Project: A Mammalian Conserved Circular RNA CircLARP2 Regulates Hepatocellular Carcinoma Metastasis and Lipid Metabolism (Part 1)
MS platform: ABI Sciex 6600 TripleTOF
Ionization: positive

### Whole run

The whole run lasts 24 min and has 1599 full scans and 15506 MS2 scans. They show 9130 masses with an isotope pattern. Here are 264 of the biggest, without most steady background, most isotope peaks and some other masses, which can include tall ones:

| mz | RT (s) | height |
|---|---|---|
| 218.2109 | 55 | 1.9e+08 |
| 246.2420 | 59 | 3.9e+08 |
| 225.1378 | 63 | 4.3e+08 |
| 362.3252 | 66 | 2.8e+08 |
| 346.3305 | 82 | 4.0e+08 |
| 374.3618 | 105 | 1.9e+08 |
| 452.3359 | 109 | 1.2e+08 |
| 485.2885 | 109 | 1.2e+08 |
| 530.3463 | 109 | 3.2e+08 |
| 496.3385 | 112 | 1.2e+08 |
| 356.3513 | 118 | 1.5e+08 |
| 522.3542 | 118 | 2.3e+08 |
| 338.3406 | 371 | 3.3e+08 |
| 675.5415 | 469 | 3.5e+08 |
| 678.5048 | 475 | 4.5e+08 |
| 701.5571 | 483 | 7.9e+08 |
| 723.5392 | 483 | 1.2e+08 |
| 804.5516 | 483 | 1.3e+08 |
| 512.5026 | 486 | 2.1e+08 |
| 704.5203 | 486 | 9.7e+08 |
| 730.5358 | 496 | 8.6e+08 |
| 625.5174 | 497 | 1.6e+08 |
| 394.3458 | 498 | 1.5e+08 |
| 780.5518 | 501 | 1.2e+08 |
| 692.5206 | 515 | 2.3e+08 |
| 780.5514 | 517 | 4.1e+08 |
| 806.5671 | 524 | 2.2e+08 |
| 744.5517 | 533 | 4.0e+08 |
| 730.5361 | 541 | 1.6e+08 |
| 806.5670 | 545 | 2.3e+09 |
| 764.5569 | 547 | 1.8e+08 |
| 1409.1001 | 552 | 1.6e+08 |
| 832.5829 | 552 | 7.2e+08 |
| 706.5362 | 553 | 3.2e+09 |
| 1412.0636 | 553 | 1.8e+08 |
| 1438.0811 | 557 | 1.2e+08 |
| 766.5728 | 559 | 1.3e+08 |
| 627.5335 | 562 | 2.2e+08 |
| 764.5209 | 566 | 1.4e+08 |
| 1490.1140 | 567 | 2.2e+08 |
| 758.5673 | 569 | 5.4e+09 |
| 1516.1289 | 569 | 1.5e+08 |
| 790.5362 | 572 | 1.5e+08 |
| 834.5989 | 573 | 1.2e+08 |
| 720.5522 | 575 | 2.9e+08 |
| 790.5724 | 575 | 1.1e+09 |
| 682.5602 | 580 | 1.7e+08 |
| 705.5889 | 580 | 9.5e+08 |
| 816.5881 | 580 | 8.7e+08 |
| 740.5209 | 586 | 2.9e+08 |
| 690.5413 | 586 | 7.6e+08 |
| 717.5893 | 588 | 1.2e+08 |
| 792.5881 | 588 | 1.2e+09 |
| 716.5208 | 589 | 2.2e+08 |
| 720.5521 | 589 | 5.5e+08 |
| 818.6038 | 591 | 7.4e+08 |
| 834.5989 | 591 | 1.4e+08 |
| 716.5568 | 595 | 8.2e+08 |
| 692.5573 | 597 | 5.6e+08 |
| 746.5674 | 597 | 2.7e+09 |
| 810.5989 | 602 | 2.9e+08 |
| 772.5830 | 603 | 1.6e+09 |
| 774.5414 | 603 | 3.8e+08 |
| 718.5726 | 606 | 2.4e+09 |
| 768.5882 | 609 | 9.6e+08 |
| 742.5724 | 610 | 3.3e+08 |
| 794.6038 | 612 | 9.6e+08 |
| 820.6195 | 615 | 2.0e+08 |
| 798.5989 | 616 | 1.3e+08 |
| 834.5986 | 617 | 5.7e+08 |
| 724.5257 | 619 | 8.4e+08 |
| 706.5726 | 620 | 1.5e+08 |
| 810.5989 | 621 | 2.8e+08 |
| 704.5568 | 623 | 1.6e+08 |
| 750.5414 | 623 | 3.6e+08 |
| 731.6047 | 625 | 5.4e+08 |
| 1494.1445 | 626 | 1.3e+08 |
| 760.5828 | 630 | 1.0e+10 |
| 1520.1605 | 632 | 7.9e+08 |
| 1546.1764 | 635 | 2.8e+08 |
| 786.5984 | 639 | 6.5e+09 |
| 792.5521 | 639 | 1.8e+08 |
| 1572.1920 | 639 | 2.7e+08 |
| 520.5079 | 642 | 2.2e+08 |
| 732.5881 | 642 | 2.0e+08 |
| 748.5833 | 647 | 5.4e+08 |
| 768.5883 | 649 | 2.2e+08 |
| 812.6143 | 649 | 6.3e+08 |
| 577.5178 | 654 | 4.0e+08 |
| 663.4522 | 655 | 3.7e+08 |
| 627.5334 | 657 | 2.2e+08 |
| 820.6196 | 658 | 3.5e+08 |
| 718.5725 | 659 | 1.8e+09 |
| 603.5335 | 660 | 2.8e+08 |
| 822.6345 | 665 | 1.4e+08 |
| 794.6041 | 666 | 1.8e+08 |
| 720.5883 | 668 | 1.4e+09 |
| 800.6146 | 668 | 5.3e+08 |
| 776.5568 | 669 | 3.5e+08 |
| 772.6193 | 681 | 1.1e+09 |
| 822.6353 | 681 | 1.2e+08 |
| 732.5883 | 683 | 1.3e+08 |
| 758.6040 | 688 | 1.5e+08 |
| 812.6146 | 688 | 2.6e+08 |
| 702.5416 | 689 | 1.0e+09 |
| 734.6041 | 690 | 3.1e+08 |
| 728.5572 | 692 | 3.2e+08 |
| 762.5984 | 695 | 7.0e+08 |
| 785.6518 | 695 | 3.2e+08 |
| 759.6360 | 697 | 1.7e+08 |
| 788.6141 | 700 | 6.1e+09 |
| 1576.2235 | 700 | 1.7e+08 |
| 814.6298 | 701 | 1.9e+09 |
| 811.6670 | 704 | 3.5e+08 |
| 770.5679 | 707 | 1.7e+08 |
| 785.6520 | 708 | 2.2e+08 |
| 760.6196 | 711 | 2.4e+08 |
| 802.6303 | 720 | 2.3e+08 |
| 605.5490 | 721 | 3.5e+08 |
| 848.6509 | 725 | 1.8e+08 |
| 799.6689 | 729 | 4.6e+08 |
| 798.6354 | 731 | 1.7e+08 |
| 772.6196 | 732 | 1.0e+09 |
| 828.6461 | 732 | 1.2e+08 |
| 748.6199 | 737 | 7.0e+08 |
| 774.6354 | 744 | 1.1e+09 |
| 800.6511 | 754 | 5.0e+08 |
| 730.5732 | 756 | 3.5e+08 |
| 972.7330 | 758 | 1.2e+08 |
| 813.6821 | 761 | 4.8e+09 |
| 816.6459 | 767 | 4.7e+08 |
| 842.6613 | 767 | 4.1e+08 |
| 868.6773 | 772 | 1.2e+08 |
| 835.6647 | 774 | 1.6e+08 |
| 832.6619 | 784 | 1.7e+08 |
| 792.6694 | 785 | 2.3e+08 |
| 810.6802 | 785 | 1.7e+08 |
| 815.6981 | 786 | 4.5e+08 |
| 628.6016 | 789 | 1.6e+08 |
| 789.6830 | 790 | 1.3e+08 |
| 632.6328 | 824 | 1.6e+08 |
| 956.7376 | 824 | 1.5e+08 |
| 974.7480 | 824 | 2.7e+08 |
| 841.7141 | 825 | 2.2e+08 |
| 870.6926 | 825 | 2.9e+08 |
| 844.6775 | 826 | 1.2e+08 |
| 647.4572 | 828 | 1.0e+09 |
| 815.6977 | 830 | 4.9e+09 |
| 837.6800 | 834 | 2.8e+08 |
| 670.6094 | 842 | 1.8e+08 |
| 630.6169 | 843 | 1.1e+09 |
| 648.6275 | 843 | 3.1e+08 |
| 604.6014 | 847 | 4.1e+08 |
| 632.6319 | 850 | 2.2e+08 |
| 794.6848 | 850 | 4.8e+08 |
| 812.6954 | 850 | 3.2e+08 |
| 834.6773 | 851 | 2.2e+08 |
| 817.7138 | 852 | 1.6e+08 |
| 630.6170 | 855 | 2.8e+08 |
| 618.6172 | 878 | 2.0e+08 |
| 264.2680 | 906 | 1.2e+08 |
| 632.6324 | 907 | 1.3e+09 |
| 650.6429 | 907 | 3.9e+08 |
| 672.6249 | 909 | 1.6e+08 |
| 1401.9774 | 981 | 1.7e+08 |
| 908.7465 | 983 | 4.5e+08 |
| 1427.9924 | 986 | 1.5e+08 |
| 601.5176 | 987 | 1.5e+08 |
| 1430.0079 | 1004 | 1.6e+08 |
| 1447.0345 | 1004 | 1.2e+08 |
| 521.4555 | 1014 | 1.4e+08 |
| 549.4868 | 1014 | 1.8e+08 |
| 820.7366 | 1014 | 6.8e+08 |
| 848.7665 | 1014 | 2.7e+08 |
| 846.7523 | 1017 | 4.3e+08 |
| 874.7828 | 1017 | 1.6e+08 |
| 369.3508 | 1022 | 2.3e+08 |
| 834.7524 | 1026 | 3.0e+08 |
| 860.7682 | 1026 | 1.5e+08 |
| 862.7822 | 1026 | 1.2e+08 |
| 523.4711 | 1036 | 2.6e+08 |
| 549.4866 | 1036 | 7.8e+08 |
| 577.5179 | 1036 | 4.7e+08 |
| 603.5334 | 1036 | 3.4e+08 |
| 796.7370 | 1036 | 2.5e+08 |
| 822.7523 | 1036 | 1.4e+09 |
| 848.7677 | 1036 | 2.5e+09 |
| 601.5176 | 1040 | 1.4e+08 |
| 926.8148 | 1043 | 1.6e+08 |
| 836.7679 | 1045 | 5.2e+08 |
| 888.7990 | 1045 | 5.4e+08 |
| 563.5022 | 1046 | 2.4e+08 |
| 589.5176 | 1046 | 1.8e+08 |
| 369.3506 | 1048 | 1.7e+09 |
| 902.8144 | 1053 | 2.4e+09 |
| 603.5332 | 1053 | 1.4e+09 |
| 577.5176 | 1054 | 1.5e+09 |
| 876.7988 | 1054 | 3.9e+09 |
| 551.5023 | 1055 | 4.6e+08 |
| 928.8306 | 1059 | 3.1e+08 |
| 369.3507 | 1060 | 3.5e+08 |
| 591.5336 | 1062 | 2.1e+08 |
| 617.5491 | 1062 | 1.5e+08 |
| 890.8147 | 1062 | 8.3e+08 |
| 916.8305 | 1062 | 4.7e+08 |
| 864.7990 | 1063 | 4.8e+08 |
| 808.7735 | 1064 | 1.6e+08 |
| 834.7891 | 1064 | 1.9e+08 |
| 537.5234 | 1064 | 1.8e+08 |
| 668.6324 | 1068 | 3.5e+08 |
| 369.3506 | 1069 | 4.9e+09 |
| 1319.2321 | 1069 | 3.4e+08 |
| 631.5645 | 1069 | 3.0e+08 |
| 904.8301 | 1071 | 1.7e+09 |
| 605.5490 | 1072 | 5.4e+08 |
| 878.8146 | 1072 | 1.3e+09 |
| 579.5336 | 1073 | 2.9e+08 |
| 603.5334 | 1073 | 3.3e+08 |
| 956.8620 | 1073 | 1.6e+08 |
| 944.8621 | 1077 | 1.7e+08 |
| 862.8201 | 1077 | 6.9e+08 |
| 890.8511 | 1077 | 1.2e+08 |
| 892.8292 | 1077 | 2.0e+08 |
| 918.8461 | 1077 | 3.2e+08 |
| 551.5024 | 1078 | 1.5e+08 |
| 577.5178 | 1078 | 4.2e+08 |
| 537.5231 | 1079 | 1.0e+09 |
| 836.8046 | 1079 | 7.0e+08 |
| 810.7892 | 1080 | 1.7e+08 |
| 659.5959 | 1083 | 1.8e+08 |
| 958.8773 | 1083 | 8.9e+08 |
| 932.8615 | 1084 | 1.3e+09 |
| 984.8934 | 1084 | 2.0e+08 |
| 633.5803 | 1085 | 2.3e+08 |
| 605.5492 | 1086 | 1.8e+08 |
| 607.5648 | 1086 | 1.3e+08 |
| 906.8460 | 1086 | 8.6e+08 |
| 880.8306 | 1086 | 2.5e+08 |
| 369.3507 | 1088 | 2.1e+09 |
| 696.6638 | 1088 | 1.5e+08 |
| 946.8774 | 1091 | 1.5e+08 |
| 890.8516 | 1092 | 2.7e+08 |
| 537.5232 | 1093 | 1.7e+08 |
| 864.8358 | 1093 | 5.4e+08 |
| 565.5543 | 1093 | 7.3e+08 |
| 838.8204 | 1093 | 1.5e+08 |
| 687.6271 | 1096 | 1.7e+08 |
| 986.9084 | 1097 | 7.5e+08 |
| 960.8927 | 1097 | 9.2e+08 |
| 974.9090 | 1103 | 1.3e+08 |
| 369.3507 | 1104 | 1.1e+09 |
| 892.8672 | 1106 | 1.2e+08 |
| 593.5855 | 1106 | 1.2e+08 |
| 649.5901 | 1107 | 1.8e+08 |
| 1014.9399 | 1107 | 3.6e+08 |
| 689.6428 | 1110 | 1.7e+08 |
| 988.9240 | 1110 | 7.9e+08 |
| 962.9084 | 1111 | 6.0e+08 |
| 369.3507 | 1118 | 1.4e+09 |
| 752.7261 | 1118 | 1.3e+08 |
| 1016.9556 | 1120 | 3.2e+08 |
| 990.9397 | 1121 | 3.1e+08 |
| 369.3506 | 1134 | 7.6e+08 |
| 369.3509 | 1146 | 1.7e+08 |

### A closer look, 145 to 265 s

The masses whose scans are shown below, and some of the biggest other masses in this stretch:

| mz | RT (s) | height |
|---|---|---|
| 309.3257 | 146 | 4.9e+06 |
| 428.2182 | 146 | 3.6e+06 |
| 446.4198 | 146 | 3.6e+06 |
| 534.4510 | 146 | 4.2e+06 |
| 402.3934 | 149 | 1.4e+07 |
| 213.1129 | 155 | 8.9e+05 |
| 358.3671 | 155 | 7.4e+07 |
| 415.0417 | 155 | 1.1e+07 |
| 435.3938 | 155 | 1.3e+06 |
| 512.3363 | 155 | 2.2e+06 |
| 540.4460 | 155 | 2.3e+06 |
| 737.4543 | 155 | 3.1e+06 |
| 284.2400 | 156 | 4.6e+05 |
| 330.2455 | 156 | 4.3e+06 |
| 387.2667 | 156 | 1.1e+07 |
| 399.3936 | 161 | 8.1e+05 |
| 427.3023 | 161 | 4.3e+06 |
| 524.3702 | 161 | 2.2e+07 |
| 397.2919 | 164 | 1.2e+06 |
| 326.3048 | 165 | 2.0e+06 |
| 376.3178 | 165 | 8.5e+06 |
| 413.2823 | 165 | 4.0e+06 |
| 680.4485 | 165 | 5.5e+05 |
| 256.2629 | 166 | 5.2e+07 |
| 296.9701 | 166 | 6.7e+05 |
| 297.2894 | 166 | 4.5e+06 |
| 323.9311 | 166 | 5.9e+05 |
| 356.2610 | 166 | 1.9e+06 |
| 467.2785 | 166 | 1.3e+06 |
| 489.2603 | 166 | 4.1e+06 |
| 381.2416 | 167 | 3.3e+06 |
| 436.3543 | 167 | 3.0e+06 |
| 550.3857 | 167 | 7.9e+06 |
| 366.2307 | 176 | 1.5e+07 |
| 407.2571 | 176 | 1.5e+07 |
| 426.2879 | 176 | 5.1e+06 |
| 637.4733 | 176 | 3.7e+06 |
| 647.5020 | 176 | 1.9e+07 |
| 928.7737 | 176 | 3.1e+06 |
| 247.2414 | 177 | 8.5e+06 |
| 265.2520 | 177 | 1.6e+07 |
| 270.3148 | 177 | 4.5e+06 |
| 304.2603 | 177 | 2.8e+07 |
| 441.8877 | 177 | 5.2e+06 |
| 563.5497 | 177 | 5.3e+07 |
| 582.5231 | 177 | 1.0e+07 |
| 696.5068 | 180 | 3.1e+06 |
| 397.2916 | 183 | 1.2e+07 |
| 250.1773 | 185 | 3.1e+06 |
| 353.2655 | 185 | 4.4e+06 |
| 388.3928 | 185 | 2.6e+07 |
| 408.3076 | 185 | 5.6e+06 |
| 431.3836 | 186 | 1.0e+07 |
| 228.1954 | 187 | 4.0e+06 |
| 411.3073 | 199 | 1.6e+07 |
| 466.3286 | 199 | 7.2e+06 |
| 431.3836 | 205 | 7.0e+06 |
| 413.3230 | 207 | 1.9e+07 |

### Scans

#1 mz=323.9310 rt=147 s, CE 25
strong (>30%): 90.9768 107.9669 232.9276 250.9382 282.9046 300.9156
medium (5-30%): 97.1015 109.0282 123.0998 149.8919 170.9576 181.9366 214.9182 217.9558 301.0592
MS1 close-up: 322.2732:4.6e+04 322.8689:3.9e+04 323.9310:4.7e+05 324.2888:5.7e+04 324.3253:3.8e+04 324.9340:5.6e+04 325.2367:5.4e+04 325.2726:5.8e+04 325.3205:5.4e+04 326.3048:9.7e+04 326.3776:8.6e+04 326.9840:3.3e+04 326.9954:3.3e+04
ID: Likely inorganic or metal-containing ion.

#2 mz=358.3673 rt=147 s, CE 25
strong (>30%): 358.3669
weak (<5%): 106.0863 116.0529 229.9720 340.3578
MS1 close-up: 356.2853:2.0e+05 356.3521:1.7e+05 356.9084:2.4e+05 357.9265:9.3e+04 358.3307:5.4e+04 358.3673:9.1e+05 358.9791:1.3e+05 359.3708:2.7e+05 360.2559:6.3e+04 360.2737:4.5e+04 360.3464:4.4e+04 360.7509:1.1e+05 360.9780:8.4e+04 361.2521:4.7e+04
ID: Ion formula probably C22H48NO2+. This scan alone may not settle the call.

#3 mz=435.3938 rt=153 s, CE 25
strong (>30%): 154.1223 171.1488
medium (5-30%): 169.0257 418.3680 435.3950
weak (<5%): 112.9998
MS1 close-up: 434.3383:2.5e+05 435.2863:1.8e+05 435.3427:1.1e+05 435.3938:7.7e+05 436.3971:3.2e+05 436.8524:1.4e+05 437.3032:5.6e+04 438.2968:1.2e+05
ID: Composition C27H51N2O2+; not identified further.
Peaks:
  m/z 154.1223 C9H16NO+
  m/z 171.1488 C9H19N2O+
  m/z 418.3680 C27H48NO2+
  m/z 435.3950 precursor

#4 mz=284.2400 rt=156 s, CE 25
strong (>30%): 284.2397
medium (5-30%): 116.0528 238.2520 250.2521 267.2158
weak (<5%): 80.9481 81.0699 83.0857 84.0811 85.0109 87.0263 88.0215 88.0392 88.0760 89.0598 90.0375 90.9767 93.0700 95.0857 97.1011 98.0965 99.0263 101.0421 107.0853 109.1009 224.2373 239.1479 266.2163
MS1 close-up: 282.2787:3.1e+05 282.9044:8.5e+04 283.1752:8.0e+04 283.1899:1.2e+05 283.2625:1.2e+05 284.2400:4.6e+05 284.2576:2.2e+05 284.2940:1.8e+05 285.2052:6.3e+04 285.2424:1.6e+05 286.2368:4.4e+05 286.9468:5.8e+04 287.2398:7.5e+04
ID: Composition C17H34NS+; not identified further.
Peaks:
  m/z 81.0699 C6H9+
  m/z 83.0857 C6H11+
  m/z 84.0811 C5H10N+
  m/z 85.0109 C4H5S+
  m/z 87.0263 C4H7S+
  m/z 88.0215 C3H6NS+
  m/z 90.0375 C3H8NS+
  m/z 93.0700 C7H9+
  m/z 95.0857 C7H11+
  m/z 97.1011 C7H13+
  m/z 98.0965 C6H12N+
  m/z 99.0263 C5H7S+
  m/z 101.0421 C5H9S+
  m/z 107.0853 C8H11+
  m/z 109.1009 C8H13+
  m/z 116.0528 C5H10NS+
  m/z 224.2373 C15H30N+
  m/z 284.2397 precursor

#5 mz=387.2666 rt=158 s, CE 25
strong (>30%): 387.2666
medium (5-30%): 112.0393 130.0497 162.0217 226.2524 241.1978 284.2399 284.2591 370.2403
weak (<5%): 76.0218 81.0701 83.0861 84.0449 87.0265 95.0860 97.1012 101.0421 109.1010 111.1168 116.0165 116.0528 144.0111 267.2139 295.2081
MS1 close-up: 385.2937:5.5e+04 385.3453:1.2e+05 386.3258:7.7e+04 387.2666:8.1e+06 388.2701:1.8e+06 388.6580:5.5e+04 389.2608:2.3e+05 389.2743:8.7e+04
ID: Ion C20H39N2O3S+, likely [M+H]+ of C20H38N2O3S; structure open. Likely class: Carboxylic acids and derivatives.
Chance of each structure for C20H38N2O3S [M+H]+:
  CCCCCCCCCCCCCCC1NC(C(=O)NCC(=O)O)CS1 (in silico) (0.19)
  other (0.81)
Peaks:
  m/z 81.0701 C6H9+
  m/z 83.0861 C6H11+
  m/z 84.0449 C4H6NO+
  m/z 87.0265 C4H7S+
  m/z 95.0860 C7H11+
  m/z 97.1012 C7H13+
  m/z 101.0421 C5H9S+
  m/z 109.1010 C8H13+
  m/z 112.0393 C5H6NO2+
  m/z 116.0165 C4H6NOS+
  m/z 130.0497 C5H8NO3+
  m/z 144.0111 C5H6NO2S+
  m/z 162.0217 C5H8NO3S+
  m/z 226.2524 C15H32N+
  m/z 241.1978 C15H29S+
  m/z 267.2139 C17H31S+
  m/z 284.2399 C17H34NS+
  m/z 284.2591 C17H34NO2+
  m/z 370.2403 C20H36NO3S+
  m/z 387.2666 precursor

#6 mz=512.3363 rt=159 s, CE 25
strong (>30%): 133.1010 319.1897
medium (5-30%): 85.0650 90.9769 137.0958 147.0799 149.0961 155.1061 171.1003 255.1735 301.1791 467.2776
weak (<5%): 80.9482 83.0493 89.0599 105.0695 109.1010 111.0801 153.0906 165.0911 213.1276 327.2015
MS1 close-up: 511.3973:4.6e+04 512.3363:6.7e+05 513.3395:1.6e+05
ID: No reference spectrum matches. Formula: undetermined. Small ions: 149.0961 C10H13O+, 137.0958 C9H13O+, 133.1010 C10H13+, 85.0650 C5H9O+.

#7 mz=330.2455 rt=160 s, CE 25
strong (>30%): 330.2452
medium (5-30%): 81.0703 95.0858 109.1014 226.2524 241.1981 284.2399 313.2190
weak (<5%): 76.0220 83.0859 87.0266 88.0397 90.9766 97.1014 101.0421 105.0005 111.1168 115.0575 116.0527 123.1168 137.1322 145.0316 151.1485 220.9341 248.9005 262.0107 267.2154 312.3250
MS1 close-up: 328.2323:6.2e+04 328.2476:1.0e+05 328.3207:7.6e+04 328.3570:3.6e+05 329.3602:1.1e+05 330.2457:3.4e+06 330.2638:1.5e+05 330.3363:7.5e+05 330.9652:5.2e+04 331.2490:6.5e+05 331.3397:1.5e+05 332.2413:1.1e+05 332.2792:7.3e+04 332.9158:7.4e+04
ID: Ion C18H36NO2S+, likely [M+H]+ of C18H35NO2S; structure open. Likely class: Carboxylic acids and derivatives.
Chance of each structure for C18H35NO2S [M+H]+:
  CCCCCCCCCCCCCCC1NC(C(=O)O)CS1 (in silico) (0.20)
  other (0.80)
Peaks:
  m/z 76.0220 C2H6NS+
  m/z 81.0703 C6H9+
  m/z 83.0859 C6H11+
  m/z 87.0266 C4H7S+
  m/z 88.0397 C3H6NO2+
  m/z 95.0858 C7H11+
  m/z 97.1014 C7H13+
  m/z 101.0421 C5H9S+
  m/z 109.1014 C8H13+
  m/z 111.1168 C8H15+
  m/z 123.1168 C9H15+
  m/z 137.1322 C10H17+
  m/z 145.0316 C6H9O2S+
  m/z 151.1485 C11H19+
  m/z 226.2524 C15H32N+
  m/z 241.1981 C15H29S+
  m/z 284.2399 C17H34NS+
  m/z 313.2190 C18H33O2S+
  m/z 330.2452 precursor

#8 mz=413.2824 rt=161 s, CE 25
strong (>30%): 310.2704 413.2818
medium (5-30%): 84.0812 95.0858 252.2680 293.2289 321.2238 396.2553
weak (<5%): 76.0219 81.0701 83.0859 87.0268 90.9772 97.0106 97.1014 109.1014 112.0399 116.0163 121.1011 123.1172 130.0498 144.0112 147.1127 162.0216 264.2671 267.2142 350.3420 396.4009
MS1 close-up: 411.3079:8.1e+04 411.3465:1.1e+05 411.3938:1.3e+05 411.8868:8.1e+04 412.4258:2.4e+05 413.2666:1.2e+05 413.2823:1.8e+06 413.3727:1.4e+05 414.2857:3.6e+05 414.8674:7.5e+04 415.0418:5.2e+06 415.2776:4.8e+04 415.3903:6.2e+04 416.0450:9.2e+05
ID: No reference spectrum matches. Formula: undetermined. Small ions: 130.0498 C5H8NO3+, 123.1172 C9H15+, 121.1011 C9H13+, 112.0399 C5H6NO2+, 109.1014 C8H13+, 97.1014 C7H13+, 95.0858 C7H11+, 84.0812 C5H10N+, 83.0859 C6H11+, 81.0701 C6H9+.

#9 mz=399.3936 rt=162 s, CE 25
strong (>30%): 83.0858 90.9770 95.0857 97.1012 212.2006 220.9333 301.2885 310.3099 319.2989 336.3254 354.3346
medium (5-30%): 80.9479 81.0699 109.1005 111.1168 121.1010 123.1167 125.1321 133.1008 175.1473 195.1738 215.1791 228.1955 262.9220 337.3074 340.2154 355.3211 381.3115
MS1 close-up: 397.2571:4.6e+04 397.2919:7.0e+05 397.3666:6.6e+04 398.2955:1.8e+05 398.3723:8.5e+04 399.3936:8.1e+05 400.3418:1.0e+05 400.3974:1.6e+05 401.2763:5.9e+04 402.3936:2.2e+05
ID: Composition C24H51N2O2+; not identified further. This ion alone may not settle the call.
Peaks:
  m/z 81.0699 C6H9+
  m/z 83.0858 C6H11+
  m/z 95.0857 C7H11+
  m/z 97.1012 C7H13+
  m/z 109.1005 C8H13+
  m/z 111.1168 C8H15+
  m/z 121.1010 C9H13+
  m/z 123.1167 C9H15+
  m/z 125.1321 C9H17+
  m/z 133.1008 C10H13+
  m/z 175.1473 C13H19+
  m/z 195.1738 C13H23O+
  m/z 212.2006 C13H26NO+
  m/z 215.1791 C16H23+
  m/z 228.1955 C13H26NO2+
  m/z 310.3099 C20H40NO+
  m/z 336.3254 C22H42NO+

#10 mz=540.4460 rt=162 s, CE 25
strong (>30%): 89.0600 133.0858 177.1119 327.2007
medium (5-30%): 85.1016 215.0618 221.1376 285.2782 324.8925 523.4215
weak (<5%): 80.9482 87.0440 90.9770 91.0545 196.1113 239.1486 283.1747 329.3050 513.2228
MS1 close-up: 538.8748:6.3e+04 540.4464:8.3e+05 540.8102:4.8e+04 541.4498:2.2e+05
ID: Tentatively CCCCCCCCCCCCCCOCCOCCOCCOCCOCCOCCOCCO or a related isomer (C28H58O8, [M+NH4]+). Likely class: Organooxygen compounds.
Peaks:
  m/z 85.1016 C6H13+
  m/z 87.0440 C4H7O2+
  m/z 91.0545 C7H7+
  m/z 239.1486 C10H23O6+
  m/z 285.2782 C18H37O2+
  m/z 327.2007 C14H31O8+
  m/z 523.4215 C28H59O8+

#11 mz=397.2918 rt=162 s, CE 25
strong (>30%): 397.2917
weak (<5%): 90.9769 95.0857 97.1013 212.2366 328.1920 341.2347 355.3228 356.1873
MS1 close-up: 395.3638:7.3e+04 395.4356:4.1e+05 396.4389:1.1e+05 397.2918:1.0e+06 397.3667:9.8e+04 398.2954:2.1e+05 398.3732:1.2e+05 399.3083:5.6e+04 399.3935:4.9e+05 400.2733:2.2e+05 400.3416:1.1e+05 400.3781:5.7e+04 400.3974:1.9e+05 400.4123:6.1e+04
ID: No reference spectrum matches. Formula: undetermined. Small ions: 97.1013 C7H13+, 95.0857 C7H11+.

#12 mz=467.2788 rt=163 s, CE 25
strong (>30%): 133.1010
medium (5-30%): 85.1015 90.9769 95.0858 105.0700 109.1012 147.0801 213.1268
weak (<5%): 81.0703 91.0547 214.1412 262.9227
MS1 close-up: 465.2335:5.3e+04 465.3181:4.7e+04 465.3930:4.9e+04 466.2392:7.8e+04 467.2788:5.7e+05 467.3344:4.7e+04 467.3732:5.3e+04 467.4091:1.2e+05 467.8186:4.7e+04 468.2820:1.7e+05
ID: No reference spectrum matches. Formula candidates: C29H39O5+ 0.71. Top candidate: [M+H]+ of C29H38O5. If C29H39O5+: assigned ions: 213.1268 C15H17O+, 147.0801 C10H11O+, 133.1010 C10H13+, 109.1012 C8H13+, 105.0700 C8H9+, 95.0858 C7H11+, 85.1015 C6H13+, 81.0703 C6H9+.

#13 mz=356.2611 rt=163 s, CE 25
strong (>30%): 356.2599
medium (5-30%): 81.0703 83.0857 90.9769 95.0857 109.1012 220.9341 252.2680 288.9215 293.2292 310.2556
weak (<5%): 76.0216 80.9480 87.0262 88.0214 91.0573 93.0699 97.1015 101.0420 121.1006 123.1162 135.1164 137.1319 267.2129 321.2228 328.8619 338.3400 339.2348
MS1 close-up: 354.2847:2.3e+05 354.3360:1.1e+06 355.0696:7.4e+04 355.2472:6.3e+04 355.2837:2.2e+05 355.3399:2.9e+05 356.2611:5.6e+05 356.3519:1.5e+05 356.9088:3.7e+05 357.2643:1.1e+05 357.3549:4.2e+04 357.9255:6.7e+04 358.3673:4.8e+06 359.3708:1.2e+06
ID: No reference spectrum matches. Formula: undetermined. Mass differences fit NH3 to 339.2348, CH2O2 to 310.2556. Small ions: 135.1164 C10H15+, 109.1012 C8H13+, 97.1015 C7H13+, 95.0857 C7H11+, 93.0699 C7H9+, 83.0857 C6H11+, 81.0703 C6H9+.

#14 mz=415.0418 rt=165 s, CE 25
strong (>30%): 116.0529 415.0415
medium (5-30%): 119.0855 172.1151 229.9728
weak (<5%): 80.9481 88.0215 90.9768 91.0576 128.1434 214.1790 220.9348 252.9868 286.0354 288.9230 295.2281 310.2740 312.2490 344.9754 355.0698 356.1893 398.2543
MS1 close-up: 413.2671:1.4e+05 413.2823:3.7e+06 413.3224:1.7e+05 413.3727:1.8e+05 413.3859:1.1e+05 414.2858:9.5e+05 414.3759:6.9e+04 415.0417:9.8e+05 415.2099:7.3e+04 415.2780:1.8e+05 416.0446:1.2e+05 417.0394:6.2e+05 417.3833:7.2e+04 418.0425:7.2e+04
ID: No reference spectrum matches. Formula: undetermined. Small ions: 128.1434 C8H18N+, 119.0855 C9H11+.

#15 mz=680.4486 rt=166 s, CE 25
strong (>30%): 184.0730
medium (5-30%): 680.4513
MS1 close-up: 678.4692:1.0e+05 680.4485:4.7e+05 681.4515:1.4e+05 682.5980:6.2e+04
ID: Composition C34H67NO10P+; not identified further. Likely class: Glycerophospholipids.
Peaks:
  m/z 184.0730 C5H15NO4P+
  m/z 680.4513 precursor

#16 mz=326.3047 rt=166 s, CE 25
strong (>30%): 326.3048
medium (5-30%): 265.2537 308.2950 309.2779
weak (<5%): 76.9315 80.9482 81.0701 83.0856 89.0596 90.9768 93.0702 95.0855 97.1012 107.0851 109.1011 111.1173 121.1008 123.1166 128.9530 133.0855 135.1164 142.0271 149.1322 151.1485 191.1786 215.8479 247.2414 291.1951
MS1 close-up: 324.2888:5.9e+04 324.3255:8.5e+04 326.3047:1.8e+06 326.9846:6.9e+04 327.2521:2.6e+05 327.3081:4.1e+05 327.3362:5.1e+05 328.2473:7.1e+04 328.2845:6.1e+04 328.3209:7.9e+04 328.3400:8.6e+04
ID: Composition C20H40NO2+; not identified further. Likely class: Organonitrogen compounds.
Peaks:
  m/z 81.0701 C6H9+
  m/z 83.0856 C6H11+
  m/z 93.0702 C7H9+
  m/z 95.0855 C7H11+
  m/z 97.1012 C7H13+
  m/z 107.0851 C8H11+
  m/z 109.1011 C8H13+
  m/z 111.1173 C8H15+
  m/z 121.1008 C9H13+
  m/z 123.1166 C9H15+
  m/z 135.1164 C10H15+
  m/z 149.1322 C11H17+
  m/z 151.1485 C11H19+
  m/z 247.2414 C18H31+
  m/z 265.2537 C18H33O+
  m/z 308.2950 C20H38NO+
  m/z 326.3048 precursor

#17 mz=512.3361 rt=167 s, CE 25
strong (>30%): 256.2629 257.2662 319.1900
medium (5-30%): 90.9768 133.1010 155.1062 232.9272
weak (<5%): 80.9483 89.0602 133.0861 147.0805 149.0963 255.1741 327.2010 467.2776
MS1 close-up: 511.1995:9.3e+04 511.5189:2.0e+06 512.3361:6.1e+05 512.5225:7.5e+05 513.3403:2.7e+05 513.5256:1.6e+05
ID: Ion formula probably C31H46NO5+. The call may need more than this one scan. The spectrum may be mixed.
Chance of each structure for C31H45NO5 [M+H]+:
  CC(CCC(=O)Nc1ccc(O)c(C(=O)O)c1)C1CCC2C3CCC4CC(O)CCC4(C)C3CCC12C (in silico) (0.14)
  CC(CCC(=O)Nc1ccc(O)c(C(=O)O)c1)C1CCC2C3C(O)CC4CCCCC4(C)C3CCC12C (0.03)
  other (0.83)
Peaks:
  m/z 133.1010 C10H13+
  m/z 149.0963 C10H13O+
  m/z 155.1062 C9H15O2+
  m/z 255.1741 C18H23O+
  m/z 256.2629 C16H34NO+
  m/z 319.1900 C19H27O4+

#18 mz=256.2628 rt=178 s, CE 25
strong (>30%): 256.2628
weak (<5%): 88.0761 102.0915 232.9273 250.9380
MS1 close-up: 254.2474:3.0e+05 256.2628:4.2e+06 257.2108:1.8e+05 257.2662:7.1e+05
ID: Ion C16H34NO+, likely [M+H]+ of C16H33NO; structure open.
Chance of each structure for C16H33NO [M+H]+:
  Palmitamide, CCCCCCCCCCCCCCCC(N)=O (0.32)
  N-(12-methyltridecyl)acetamide, CC(=O)NCCCCCCCCCCCC(C)C (0.05)
  4-Dodecylmorpholine, CCCCCCCCCCCCN1CCOCC1 (0.04)
  other (0.59)
Peaks:
  m/z 88.0761 C4H10NO+
  m/z 102.0915 C5H12NO+
  m/z 256.2628 precursor

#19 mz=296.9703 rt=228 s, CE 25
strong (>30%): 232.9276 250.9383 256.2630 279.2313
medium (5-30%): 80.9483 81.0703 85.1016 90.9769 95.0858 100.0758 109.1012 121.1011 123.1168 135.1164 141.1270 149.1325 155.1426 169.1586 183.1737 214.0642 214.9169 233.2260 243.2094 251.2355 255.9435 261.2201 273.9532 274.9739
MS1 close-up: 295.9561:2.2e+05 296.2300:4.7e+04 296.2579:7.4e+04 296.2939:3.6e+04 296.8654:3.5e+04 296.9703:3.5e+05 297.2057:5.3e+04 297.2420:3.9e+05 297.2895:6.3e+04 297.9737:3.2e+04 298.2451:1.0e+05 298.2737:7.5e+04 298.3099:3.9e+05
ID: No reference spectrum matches. Formula: undetermined. Small ions: 95.0858 C7H11+, 85.1016 C6H13+, 81.0703 C6H9+. The spectrum may be mixed.

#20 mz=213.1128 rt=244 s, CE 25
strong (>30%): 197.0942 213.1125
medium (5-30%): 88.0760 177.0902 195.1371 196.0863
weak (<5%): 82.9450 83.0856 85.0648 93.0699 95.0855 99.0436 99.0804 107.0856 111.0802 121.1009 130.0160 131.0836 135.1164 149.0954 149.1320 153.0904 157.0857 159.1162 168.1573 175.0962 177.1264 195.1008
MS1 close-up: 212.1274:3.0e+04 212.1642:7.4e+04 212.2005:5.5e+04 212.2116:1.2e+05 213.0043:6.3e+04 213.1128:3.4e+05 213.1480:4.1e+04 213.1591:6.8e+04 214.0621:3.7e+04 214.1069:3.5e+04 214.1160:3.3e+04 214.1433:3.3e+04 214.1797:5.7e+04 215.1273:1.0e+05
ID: Ion C12H13N4+, likely [M+H]+ of C12H12N4; structure open.
Chance of each structure for C12H12N4 [M+H]+:
  carbazole-3,6,9-triamine, Nc1ccc2c(c1)c1cc(N)ccc1n2N (0.13)
  carbazole-2,7,9-triamine, Nc1ccc2c3ccc(N)cc3n(N)c2c1 (0.10)
  5,10-dihydrophenazine-2,8-diamine, Nc1ccc2c(c1)Nc1cc(N)ccc1N2 (0.05)
  biphenylene-2,3,6,7-tetramine, Nc1cc2c(cc1N)-c1cc(N)c(N)cc1-2 (0.05)
  other (0.67)
Peaks:
  m/z 93.0699 C7H9+
  m/z 107.0856 C8H11+
  m/z 196.0863 C12H10N3+
  m/z 197.0942 C12H11N3+•
  m/z 213.1125 precursor

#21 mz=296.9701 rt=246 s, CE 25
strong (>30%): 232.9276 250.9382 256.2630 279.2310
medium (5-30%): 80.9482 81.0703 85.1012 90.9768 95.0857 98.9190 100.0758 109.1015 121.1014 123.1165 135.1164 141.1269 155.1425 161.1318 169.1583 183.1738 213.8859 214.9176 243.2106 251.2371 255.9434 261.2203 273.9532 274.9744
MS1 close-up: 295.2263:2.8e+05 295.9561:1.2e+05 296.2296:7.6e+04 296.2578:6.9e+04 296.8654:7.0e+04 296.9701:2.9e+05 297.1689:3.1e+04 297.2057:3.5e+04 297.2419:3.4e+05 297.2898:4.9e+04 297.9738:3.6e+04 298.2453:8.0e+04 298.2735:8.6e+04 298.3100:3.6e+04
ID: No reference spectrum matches. Formula: undetermined. Small ions: 95.0857 C7H11+, 85.1012 C6H13+, 81.0703 C6H9+. The spectrum may be mixed.

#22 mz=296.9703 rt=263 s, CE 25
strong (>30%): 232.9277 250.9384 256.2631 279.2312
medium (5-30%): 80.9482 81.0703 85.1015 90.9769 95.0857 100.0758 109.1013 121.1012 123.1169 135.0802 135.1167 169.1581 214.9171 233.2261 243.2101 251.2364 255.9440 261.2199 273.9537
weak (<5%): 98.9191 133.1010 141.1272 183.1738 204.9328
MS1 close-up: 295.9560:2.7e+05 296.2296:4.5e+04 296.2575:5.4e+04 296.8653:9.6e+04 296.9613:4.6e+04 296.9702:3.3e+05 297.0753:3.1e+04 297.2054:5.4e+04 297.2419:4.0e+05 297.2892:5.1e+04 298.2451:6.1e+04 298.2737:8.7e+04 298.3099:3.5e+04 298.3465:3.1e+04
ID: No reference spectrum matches. Formula: undetermined. Small ions: 95.0857 C7H11+, 85.1015 C6H13+, 81.0703 C6H9+. The spectrum may be mixed.

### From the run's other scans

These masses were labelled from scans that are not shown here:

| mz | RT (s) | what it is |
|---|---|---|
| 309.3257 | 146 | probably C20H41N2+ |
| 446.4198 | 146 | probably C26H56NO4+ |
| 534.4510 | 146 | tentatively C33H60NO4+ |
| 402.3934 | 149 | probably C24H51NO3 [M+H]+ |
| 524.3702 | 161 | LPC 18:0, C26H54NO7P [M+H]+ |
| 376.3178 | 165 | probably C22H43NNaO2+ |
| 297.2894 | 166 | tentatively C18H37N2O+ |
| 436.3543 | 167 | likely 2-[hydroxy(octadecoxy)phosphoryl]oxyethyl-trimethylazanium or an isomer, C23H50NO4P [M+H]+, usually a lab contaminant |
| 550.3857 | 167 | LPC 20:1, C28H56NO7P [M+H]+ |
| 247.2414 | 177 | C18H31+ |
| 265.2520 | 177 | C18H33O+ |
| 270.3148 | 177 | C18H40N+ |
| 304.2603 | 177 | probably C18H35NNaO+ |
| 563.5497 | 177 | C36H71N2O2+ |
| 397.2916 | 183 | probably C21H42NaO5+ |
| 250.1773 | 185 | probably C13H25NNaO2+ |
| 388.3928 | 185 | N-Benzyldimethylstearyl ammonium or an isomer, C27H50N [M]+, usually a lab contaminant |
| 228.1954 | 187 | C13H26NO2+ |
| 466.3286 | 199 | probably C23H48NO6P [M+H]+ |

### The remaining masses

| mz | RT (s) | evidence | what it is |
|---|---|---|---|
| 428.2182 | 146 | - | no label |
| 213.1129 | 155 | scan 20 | probably C12H12N4 [M+H]+ |
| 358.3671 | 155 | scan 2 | tentatively C22H48NO2+ |
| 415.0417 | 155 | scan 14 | no label |
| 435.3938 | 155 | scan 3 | C27H51N2O2+ |
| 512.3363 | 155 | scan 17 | tentatively C31H46NO5+ (the spectrum may be mixed) |
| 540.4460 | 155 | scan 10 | tentatively CCCCCCCCCCCCCCOCCOCCOCCOCCOCCOCCOCCO or an isomer, C28H58O8 [M+NH4]+, usually a lab contaminant |
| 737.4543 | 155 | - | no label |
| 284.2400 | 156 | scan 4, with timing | C17H34NS+, probably an in-source fragment of the molecule that gives 387.2667 (C20H38N2O3S) |
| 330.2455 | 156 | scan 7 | probably C18H35NO2S [M+H]+ |
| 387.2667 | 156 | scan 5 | probably C20H38N2O3S [M+H]+ |
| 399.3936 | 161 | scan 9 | probably C24H51N2O2+ |
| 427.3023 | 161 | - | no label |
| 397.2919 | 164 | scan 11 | no label |
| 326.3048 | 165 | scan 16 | C20H40NO2+ |
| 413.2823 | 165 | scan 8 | no label |
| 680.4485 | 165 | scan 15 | C34H67NO10P+ |
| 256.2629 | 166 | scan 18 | probably C16H33NO [M+H]+ |
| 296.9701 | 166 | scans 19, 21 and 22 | no label |
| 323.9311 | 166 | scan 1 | probably an inorganic or metal-containing ion |
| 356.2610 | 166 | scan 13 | no label |
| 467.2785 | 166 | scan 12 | no label |
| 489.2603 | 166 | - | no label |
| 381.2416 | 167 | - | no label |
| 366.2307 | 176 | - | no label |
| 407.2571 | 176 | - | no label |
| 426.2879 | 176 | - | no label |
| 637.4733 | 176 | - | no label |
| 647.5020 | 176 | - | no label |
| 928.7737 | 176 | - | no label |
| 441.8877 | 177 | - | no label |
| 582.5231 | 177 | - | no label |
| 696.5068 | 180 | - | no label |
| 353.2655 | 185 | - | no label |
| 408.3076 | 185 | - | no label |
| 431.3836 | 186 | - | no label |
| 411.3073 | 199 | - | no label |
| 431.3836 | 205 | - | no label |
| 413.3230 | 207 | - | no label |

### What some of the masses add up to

- At 156 s, 2 masses probably come from one molecule, C20H38N2O3S: 387.2667 [M+H]+ and 284.2400 fragment.